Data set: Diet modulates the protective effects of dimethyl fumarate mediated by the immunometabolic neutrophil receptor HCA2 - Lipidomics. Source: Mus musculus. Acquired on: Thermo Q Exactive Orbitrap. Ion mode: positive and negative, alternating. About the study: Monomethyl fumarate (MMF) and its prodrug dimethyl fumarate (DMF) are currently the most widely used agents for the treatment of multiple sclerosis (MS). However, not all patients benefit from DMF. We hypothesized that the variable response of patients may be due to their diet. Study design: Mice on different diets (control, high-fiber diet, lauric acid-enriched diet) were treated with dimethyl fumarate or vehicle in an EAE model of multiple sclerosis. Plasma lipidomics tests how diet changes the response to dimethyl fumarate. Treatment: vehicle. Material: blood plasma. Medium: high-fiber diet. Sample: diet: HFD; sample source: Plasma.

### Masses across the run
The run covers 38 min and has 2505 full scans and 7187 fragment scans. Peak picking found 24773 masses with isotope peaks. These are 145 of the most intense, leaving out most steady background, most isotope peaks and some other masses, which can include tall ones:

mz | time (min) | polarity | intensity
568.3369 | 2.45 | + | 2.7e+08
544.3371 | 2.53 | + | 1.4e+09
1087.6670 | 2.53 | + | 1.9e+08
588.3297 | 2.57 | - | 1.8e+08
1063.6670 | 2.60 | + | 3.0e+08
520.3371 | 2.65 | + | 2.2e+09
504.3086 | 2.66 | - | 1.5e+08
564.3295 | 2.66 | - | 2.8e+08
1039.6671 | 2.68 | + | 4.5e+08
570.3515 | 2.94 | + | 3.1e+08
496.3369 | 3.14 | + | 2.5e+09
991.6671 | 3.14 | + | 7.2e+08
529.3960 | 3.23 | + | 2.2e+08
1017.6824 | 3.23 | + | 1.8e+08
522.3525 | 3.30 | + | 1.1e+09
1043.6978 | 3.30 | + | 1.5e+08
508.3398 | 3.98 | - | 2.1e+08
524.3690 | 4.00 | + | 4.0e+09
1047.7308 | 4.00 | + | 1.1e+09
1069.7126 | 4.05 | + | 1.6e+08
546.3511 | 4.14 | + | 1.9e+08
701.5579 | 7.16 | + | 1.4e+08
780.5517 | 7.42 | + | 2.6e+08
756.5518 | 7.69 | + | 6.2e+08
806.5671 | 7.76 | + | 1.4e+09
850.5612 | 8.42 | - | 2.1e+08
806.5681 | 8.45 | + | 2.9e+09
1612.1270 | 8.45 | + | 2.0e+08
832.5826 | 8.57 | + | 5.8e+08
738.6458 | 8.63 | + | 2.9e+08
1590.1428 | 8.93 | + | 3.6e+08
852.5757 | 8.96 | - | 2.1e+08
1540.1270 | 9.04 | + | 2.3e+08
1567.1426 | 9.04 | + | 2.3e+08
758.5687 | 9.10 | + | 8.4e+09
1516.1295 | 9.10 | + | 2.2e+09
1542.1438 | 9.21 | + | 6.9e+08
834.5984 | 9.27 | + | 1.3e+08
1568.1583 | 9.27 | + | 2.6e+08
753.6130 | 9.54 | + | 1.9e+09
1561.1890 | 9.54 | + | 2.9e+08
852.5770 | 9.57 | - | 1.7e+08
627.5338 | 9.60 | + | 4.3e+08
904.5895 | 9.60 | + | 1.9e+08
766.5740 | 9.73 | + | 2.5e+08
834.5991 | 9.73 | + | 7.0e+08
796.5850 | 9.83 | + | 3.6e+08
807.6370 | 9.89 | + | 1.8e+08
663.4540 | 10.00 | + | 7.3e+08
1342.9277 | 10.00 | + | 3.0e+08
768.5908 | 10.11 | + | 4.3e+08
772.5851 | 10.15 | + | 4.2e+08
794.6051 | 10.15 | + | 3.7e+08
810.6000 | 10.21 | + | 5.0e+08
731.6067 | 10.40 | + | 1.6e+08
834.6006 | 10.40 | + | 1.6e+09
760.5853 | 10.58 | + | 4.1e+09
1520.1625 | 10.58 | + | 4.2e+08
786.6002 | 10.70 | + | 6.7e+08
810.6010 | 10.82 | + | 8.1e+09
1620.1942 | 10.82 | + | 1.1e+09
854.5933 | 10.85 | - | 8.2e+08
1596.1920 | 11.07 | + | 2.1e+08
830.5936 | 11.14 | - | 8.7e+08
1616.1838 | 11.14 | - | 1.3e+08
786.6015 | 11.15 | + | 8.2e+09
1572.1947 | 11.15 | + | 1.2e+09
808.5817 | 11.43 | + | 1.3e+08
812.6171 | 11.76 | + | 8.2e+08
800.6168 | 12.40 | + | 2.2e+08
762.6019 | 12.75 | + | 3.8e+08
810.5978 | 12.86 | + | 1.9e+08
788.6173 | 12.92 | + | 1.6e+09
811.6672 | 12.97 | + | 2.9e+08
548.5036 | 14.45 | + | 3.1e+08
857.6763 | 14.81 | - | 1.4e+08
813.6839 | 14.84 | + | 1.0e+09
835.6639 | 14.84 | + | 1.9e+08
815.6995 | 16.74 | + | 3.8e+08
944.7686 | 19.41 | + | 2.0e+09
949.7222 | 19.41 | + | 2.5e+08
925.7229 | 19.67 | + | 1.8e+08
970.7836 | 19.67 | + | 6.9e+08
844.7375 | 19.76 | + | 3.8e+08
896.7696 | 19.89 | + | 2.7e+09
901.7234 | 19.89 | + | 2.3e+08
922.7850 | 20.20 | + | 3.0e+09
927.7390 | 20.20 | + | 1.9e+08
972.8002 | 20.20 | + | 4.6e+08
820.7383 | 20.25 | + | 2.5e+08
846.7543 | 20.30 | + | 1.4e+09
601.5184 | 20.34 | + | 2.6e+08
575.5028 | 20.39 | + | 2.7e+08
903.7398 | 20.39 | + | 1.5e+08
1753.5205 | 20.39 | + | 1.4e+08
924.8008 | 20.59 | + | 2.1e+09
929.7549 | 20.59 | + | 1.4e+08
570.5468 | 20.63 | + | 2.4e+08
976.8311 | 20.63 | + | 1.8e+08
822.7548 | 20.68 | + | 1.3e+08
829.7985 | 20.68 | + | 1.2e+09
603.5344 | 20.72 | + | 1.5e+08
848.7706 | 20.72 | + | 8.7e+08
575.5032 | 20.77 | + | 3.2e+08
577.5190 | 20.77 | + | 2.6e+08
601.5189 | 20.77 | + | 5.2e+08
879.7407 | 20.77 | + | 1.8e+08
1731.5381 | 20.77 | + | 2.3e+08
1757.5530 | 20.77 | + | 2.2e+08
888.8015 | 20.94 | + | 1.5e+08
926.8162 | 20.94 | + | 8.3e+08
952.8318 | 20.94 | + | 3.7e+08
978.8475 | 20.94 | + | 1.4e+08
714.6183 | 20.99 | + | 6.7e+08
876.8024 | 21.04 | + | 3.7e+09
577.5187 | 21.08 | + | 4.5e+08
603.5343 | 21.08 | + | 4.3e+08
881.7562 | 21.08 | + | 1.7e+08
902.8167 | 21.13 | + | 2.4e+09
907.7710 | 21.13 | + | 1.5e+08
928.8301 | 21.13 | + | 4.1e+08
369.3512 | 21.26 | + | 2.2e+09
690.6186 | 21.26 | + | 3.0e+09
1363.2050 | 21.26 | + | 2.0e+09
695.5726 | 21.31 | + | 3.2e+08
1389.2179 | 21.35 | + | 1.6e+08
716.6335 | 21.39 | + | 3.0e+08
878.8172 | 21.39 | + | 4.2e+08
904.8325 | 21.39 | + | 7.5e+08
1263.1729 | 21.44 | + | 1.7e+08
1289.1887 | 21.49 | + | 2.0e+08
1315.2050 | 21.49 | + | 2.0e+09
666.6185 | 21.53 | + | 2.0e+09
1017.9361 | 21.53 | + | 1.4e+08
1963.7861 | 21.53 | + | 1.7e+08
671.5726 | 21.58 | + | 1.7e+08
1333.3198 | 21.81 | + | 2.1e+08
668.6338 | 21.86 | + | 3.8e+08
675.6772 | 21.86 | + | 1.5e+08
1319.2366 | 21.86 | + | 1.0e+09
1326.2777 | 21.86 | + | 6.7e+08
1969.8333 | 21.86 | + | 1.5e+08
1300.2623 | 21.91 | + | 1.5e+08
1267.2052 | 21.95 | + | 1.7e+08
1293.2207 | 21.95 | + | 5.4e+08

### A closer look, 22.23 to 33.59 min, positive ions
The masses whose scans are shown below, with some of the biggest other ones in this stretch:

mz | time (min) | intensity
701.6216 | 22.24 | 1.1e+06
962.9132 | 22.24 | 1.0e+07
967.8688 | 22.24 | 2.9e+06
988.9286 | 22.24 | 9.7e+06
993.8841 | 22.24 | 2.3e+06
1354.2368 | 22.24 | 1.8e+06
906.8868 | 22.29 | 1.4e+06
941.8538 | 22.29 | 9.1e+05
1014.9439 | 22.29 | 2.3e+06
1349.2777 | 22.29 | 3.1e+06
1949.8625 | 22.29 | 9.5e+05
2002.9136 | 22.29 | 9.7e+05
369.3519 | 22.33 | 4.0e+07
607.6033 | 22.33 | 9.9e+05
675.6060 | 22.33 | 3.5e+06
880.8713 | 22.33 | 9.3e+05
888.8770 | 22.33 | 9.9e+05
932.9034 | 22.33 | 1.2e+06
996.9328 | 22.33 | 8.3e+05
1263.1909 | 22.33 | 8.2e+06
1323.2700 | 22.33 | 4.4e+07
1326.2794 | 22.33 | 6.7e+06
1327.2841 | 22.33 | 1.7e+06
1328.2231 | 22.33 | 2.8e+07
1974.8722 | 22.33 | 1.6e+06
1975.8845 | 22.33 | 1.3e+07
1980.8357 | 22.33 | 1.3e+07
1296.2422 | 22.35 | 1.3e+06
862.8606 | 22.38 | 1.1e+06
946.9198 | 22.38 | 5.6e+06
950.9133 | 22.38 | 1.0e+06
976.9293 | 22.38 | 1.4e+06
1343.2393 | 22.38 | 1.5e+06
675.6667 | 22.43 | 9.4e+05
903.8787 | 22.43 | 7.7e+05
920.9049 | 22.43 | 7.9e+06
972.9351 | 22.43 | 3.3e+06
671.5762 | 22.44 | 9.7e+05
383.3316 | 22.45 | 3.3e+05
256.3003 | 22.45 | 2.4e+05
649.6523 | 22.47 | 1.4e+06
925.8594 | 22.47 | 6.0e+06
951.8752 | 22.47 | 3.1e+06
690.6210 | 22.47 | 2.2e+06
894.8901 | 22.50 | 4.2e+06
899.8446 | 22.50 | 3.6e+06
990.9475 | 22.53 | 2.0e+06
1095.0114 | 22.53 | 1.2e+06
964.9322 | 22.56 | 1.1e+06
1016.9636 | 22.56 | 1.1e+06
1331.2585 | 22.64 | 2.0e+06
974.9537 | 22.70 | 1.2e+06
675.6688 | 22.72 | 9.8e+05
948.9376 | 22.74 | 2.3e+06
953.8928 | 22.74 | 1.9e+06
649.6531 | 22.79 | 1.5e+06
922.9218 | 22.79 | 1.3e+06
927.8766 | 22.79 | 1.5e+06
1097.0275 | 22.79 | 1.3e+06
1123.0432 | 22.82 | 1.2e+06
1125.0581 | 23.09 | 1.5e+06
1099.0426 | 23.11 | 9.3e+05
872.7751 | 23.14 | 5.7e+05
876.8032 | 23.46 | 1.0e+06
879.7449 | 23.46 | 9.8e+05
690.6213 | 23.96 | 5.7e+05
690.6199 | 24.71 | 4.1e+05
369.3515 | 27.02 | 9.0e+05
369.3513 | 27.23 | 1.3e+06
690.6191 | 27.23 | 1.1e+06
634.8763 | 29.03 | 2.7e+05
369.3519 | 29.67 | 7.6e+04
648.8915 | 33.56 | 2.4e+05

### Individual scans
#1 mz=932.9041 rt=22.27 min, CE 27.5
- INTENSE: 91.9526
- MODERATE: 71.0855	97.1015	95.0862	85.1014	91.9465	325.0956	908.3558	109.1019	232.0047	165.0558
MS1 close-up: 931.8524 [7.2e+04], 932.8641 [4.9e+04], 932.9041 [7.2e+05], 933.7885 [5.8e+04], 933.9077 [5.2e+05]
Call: Best ion formula, uncertain: C60H118NO5+. Another ion of the same compound would help confirm this. Some main peaks are unassigned, so the spectrum may be mixed.

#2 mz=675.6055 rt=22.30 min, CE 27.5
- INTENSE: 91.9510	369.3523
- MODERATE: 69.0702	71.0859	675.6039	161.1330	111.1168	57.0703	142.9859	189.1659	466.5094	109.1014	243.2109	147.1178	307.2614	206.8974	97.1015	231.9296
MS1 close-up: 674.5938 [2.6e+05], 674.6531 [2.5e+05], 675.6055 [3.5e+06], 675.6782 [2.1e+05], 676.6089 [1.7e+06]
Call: Best ion formula, uncertain: C47H79O2+. This scan alone may not settle the call.
Peak formulas, by exact mass:
- 675.6039 = C47H79O2+ (precursor)
- 369.3523 = C27H45+
- 243.2109 = C18H27+
- 161.1330 = C12H17+
- 147.1178 = C11H15+
- 111.1168 = C8H15+
- 109.1014 = C8H13+
- 97.1015 = C7H13+
- 71.0859 = C5H11+
- 69.0702 = C5H9+
- 57.0703 = C4H9+

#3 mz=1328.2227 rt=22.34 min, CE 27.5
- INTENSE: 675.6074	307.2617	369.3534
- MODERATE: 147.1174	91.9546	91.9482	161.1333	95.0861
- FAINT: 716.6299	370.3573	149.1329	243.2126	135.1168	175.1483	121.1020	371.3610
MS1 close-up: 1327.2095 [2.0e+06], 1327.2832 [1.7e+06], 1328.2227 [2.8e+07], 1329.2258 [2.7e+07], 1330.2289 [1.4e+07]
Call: Best ion formula, uncertain: C90H160NaO4+. Some main peaks are unassigned, so the spectrum may be mixed.

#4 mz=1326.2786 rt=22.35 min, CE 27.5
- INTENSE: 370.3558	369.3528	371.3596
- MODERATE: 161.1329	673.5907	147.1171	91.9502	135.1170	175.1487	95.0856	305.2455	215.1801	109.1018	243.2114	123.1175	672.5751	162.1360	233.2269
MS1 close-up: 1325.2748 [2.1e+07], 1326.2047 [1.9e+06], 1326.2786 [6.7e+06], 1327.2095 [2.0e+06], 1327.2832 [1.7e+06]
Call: Low-mass fragments fit 161.1329 C12H17+, 147.1171 C11H15+, 135.1170 C10H15+, 123.1175 C9H15+, 109.1018 C8H13+, 95.0856 C7H11+.

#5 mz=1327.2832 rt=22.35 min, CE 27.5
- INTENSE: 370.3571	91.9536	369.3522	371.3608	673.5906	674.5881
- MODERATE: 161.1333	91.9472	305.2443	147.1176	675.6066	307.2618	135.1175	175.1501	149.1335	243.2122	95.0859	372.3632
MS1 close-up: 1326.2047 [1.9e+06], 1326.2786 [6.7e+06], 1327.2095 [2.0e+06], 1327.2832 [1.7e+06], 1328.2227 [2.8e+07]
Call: Low-mass fragments fit 161.1333 C12H17+, 149.1335 C11H17+, 147.1176 C11H15+, 135.1175 C10H15+, 95.0859 C7H11+. The spectrum may be mixed.

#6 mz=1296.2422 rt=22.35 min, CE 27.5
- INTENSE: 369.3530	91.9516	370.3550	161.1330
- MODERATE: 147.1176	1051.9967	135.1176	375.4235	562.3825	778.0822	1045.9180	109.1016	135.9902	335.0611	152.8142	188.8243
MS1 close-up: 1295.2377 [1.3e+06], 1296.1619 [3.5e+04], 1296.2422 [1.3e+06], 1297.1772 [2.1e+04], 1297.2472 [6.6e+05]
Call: Low-mass fragments fit 161.1330 C12H17+, 147.1176 C11H15+, 135.1176 C10H15+, 109.1016 C8H13+.

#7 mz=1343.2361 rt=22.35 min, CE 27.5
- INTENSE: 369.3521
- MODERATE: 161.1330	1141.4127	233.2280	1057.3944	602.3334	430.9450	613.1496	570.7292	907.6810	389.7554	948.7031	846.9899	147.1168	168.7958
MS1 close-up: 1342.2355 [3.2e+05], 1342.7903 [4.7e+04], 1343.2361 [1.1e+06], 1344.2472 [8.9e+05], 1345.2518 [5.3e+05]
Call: Low-mass fragments fit 161.1330 C12H17+, 147.1168 C11H15+.

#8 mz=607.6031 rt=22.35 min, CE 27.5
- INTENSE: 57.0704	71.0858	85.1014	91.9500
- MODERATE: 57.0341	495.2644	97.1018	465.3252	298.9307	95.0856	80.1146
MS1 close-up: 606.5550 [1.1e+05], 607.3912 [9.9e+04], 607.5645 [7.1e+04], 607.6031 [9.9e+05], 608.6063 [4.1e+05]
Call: Formula candidates: C40H79O3+ 0.88. Top candidate: [M+H]+ of C40H78O3. Assuming C40H79O3+: assigned ions: 97.1018 C7H13+, 95.0856 C7H11+, 85.1014 C6H13+, 71.0858 C5H11+, 57.0704 C4H9+, 57.0341 C3H5O+.

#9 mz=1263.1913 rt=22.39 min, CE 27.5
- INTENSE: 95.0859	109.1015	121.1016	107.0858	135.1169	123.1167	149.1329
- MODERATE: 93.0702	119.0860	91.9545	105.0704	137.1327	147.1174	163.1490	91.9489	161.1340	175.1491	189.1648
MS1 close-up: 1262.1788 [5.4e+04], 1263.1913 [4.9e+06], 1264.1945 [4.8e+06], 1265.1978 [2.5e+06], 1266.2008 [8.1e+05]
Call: Low-mass fragments fit 163.1490 C12H19+, 161.1340 C12H17+, 149.1329 C11H17+, 147.1174 C11H15+, 137.1327 C10H17+, 135.1169 C10H15+, 123.1167 C9H15+, 121.1016 C9H13+, 119.0860 C9H11+, 109.1015 C8H13+, 107.0858 C8H11+, 105.0704 C8H9+, 95.0859 C7H11+, 93.0702 C7H9+.

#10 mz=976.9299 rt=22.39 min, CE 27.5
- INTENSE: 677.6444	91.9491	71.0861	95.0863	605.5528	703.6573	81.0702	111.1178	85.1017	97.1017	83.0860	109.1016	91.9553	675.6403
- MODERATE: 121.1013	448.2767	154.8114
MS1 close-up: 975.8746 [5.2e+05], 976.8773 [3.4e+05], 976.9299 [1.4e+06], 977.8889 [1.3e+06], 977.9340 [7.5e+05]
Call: Best ion formula, uncertain: C62H122NO6+.
Peak formulas, by exact mass:
- 703.6573 = C46H87O4+
- 677.6444 = C44H85O4+
- 605.5528 = C39H73O4+
- 121.1013 = C9H13+
- 111.1178 = C8H15+
- 109.1016 = C8H13+
- 97.1017 = C7H13+
- 95.0863 = C7H11+
- 85.1017 = C6H13+
- 83.0860 = C6H11+
- 81.0702 = C6H9+
- 71.0861 = C5H11+

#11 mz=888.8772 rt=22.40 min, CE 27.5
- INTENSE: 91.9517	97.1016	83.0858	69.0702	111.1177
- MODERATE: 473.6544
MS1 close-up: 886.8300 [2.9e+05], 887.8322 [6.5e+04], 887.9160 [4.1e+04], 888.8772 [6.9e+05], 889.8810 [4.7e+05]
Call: Low-mass fragments fit 111.1177 C8H15+, 97.1016 C7H13+, 83.0858 C6H11+, 69.0702 C5H9+.

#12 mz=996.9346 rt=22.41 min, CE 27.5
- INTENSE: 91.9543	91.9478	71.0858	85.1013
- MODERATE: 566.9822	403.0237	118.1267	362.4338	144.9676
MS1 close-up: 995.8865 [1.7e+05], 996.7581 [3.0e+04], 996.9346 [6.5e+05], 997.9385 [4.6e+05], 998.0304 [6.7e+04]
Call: Low-mass fragments fit 85.1013 C6H13+, 71.0858 C5H11+.

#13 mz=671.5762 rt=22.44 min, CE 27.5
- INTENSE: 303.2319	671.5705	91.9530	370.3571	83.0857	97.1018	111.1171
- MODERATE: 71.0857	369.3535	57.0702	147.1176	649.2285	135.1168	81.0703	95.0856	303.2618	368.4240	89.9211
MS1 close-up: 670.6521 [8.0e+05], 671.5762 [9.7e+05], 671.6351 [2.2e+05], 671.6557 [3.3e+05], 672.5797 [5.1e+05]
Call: Tentatively the lipid CE 18:2 (C45H76O2, [M+Na]+). Another ion of the same compound would help confirm this.
Peak formulas, by exact mass:
- 671.5705 = C45H76NaO2+ (precursor)
- 369.3535 = C27H45+
- 147.1176 = C11H15+
- 135.1168 = C10H15+
- 111.1171 = C8H15+
- 97.1018 = C7H13+
- 95.0856 = C7H11+
- 83.0857 = C6H11+
- 81.0703 = C6H9+
- 71.0857 = C5H11+
- 57.0702 = C4H9+

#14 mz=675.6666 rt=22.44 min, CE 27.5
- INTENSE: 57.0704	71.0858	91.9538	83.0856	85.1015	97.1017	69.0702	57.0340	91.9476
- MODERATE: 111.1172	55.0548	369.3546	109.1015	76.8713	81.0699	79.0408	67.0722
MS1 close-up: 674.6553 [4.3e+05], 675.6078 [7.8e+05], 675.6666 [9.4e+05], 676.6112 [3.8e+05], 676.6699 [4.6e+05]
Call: Low-mass fragments fit 111.1172 C8H15+, 109.1015 C8H13+, 97.1017 C7H13+, 85.1015 C6H13+, 83.0856 C6H11+, 81.0699 C6H9+, 71.0858 C5H11+, 69.0702 C5H9+, 57.0704 C4H9+, 57.0340 C3H5O+, 55.0548 C4H7+.

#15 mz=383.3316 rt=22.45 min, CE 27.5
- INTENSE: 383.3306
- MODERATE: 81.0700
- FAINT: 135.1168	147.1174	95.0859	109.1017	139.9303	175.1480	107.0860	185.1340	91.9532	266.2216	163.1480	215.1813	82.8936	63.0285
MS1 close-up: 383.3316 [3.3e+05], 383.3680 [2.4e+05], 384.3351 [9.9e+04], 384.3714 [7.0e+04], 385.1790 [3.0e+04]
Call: Best ion formula, uncertain: C27H43O+.
Peak formulas, by exact mass:
- 383.3306 = C27H43O+ (precursor)
- 215.1813 = C16H23+
- 185.1340 = C14H17+
- 175.1480 = C13H19+
- 163.1480 = C12H19+
- 147.1174 = C11H15+
- 135.1168 = C10H15+
- 109.1017 = C8H13+
- 107.0860 = C8H11+
- 95.0859 = C7H11+
- 81.0700 = C6H9+
Possible structures for C27H42O [M+H]+ (probability):
- COC1CC2C3CCC(C(C)C=CC4CC4)C3(C)CCC2C2(C)CCC3CC312 (0.13)
- C=CC1CC1C(C)C1CCC2C3CC(OC)C45CC4CCC5(C)C3CCC12C (0.06)
- COC1CC2C3CCC(C(C)CC4C=C4C)C3(C)CCC2C2(C)CCC3CC312 (0.04)
- something else (0.77)

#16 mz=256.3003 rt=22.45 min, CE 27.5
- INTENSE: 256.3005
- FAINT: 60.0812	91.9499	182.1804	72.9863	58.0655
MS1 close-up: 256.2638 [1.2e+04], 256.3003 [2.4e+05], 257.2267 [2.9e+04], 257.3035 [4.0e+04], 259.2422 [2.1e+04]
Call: Ion formula C17H38N+; adduct and structure open.

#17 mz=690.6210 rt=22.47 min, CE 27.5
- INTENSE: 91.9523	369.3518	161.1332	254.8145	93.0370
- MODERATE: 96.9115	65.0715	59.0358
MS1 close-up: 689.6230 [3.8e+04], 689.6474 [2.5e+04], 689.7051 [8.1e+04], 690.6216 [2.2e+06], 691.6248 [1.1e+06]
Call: Best ion formula, uncertain: C47H80NO2+. Some main peaks are unassigned, so the spectrum may be mixed.

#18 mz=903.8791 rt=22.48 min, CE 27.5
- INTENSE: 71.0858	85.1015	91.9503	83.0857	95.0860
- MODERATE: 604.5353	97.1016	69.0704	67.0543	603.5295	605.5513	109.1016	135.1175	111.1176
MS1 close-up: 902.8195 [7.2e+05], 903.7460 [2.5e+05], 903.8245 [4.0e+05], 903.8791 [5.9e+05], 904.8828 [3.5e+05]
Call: Low-mass fragments fit 135.1175 C10H15+, 111.1176 C8H15+, 109.1016 C8H13+, 97.1016 C7H13+, 95.0860 C7H11+, 85.1015 C6H13+, 83.0857 C6H11+, 71.0858 C5H11+, 69.0704 C5H9+, 67.0543 C5H7+. The spectrum may be mixed.

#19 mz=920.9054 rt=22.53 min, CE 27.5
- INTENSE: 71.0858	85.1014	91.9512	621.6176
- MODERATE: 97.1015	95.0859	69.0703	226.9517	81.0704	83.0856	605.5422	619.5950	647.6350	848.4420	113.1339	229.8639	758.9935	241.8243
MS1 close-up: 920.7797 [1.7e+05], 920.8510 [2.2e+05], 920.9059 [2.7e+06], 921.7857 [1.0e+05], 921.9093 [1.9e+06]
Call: Low-mass fragments fit 113.1339 C8H17+, 97.1015 C7H13+, 95.0859 C7H11+, 85.1014 C6H13+, 83.0856 C6H11+, 81.0704 C6H9+, 71.0858 C5H11+, 69.0703 C5H9+.

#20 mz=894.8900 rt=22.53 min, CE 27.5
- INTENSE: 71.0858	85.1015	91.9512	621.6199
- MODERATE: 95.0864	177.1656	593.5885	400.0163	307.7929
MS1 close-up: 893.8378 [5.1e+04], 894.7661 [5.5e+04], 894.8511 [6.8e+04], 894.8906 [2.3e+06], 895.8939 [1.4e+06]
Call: Low-mass fragments fit 95.0864 C7H11+, 85.1015 C6H13+, 71.0858 C5H11+.

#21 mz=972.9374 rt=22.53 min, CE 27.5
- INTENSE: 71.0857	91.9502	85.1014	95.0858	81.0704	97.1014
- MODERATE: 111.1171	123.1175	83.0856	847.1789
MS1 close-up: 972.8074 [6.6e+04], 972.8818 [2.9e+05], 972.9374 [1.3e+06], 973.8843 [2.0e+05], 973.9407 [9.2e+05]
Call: Low-mass fragments fit 123.1175 C9H15+, 111.1171 C8H15+, 97.1014 C7H13+, 95.0858 C7H11+, 85.1014 C6H13+, 83.0856 C6H11+, 81.0704 C6H9+, 71.0857 C5H11+.

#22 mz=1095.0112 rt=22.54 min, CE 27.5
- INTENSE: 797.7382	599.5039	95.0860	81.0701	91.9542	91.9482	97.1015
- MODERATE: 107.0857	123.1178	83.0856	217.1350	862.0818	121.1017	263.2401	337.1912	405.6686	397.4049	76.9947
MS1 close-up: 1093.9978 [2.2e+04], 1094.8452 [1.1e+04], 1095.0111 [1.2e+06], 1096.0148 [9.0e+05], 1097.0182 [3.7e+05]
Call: Best ion formula, uncertain: C71H132NO6+.
Peak formulas, by exact mass:
- 797.7382 = C53H97O4+
- 397.4049 = C26H53O2+
- 337.1912 = C18H27NO5+•
- 123.1178 = C9H15+
- 121.1017 = C9H13+
- 107.0857 = C8H11+
- 97.1015 = C7H13+
- 95.0860 = C7H11+
- 83.0856 = C6H11+
- 81.0701 = C6H9+

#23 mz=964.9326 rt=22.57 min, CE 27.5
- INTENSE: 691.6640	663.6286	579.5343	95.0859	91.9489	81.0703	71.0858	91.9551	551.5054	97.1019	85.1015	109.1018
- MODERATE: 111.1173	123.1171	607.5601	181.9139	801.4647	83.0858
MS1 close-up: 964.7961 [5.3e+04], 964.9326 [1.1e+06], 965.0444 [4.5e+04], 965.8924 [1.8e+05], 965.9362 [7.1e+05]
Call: Ion formula C61H122NO6+; adduct and structure open.
Peak formulas, by exact mass:
- 691.6640 = C45H87O4+
- 663.6286 = C43H83O4+
- 579.5343 = C37H71O4+
- 551.5054 = C35H67O4+
- 123.1171 = C9H15+
- 111.1173 = C8H15+
- 109.1018 = C8H13+
- 97.1019 = C7H13+
- 95.0859 = C7H11+
- 85.1015 = C6H13+
- 83.0858 = C6H11+
- 81.0703 = C6H9+
- 71.0858 = C5H11+

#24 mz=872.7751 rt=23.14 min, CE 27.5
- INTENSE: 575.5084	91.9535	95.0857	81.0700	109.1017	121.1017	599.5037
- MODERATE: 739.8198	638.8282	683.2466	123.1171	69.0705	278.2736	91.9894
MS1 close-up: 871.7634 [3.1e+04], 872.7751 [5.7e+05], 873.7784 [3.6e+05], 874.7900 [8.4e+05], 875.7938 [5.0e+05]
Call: [M+NH4]+ of TG 52:4, C55H98O6 (rule-based lipid annotation).
Peak formulas, by exact mass:
- 599.5037 = C39H67O4+
- 575.5084 = C37H67O4+
- 123.1171 = C9H15+
- 121.1017 = C9H13+
- 109.1017 = C8H13+
- 95.0857 = C7H11+
- 81.0700 = C6H9+
- 69.0705 = C5H9+

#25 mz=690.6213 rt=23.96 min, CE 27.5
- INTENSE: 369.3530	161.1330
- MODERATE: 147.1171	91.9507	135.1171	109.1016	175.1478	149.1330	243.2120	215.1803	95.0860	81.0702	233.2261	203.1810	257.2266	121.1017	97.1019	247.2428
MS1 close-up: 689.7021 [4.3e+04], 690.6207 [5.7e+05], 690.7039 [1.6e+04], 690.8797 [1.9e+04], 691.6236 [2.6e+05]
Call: cholesteryl ester; CE 20:4; C47H76O2; [M+NH4]+.
Peak formulas, by exact mass:
- 369.3530 = C27H45+
- 257.2266 = C19H29+
- 247.2428 = C18H31+
- 243.2120 = C18H27+
- 233.2261 = C17H29+
- 215.1803 = C16H23+
- 203.1810 = C15H23+
- 175.1478 = C13H19+
- 161.1330 = C12H17+
- 149.1330 = C11H17+
- 147.1171 = C11H15+
- 135.1171 = C10H15+
- 121.1017 = C9H13+
- 109.1016 = C8H13+
- 97.1019 = C7H13+
- 95.0860 = C7H11+
- 81.0702 = C6H9+

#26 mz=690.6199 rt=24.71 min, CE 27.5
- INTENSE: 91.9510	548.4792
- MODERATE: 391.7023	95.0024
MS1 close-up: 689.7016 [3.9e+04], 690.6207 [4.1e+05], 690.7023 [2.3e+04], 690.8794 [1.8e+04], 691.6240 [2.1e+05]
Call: Best ion formula, uncertain: C47H80NO2+. Another ion of the same compound would help confirm this. Some main peaks are unassigned, so the spectrum may be mixed.

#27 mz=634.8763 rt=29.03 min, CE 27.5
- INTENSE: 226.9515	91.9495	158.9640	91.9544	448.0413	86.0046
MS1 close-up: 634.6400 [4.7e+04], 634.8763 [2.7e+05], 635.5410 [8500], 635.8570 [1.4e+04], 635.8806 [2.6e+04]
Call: Reads as salt cluster ion.

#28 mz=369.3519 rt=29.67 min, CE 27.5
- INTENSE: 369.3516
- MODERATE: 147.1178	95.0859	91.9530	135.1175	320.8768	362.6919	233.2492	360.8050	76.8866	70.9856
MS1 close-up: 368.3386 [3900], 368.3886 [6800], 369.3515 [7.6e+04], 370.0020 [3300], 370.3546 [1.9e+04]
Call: Best ion formula, uncertain: C27H45+. The call may need more than this one scan.

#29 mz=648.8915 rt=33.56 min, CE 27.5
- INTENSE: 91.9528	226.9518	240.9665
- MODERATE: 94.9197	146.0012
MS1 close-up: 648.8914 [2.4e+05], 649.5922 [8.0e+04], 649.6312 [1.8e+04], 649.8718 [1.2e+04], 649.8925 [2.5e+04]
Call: Reads as inorganic or metal-containing ion.

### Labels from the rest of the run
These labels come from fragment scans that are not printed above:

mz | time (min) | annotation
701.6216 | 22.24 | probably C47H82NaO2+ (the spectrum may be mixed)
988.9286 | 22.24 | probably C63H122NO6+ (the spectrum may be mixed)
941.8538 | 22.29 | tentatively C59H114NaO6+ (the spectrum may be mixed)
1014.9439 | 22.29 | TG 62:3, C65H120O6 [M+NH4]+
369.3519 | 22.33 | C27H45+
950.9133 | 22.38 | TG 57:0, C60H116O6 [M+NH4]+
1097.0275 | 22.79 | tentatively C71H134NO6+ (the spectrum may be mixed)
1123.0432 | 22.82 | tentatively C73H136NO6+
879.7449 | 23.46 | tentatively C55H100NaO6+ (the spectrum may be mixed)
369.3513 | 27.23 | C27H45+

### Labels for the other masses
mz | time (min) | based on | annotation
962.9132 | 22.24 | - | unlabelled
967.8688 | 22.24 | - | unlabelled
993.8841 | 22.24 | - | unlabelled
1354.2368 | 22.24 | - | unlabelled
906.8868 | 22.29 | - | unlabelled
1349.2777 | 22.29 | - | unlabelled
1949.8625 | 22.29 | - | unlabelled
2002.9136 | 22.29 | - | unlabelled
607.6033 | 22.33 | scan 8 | unlabelled
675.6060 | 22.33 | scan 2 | tentatively C47H79O2+
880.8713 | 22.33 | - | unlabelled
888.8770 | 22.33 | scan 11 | unlabelled
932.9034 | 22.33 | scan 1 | tentatively C60H118NO5+ (the spectrum may be mixed)
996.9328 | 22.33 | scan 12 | unlabelled
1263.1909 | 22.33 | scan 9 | unlabelled
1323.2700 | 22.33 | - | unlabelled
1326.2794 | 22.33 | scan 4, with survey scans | probably an isotope peak of 1323.2700
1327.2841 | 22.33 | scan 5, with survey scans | probably an isotope peak of 1323.2700
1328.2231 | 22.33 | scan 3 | tentatively C90H160NaO4+ (the spectrum may be mixed)
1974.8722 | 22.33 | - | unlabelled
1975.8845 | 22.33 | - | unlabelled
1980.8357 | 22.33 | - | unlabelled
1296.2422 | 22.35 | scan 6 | unlabelled
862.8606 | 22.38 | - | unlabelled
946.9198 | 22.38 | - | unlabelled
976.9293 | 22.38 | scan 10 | tentatively C62H122NO6+
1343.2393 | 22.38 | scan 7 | unlabelled
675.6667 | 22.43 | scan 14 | unlabelled
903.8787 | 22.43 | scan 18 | unlabelled
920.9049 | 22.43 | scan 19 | unlabelled
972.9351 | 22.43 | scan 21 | unlabelled
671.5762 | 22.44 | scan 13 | tentatively CE 18:2, C45H76O2 [M+Na]+
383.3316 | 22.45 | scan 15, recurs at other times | tentatively C27H43O+ (perhaps background, or a peak's tail)
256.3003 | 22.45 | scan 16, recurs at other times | probably C17H38N+ (perhaps background, or a peak's tail)
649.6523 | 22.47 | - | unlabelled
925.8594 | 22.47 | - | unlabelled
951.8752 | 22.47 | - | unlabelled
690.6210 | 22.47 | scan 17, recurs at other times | tentatively C47H80NO2+ (the spectrum may be mixed) (perhaps background, or a peak's tail)
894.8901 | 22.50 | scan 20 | unlabelled
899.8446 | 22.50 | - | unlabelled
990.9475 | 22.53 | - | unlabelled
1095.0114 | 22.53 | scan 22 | tentatively C71H132NO6+
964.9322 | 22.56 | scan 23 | C61H122NO6+
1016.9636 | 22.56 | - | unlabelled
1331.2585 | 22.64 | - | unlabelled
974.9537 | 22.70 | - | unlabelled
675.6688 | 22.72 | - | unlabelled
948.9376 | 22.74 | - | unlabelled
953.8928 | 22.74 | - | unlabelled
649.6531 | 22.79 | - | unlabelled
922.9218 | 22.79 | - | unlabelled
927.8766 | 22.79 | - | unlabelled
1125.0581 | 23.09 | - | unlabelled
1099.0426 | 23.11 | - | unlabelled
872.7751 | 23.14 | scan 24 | TG 52:4, C55H98O6 [M+NH4]+
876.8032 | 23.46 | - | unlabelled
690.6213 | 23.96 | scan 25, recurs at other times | CE 20:4, C47H76O2 [M+NH4]+ (perhaps background, or a peak's tail)
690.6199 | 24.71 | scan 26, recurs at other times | tentatively C47H80NO2+ (the spectrum may be mixed) (perhaps background, or a peak's tail)
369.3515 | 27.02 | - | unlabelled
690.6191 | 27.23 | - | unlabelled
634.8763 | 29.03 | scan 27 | probably a salt cluster ion
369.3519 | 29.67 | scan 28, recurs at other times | tentatively C27H45+ (perhaps background, or a peak's tail)
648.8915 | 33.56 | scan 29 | probably an inorganic or metal-containing ion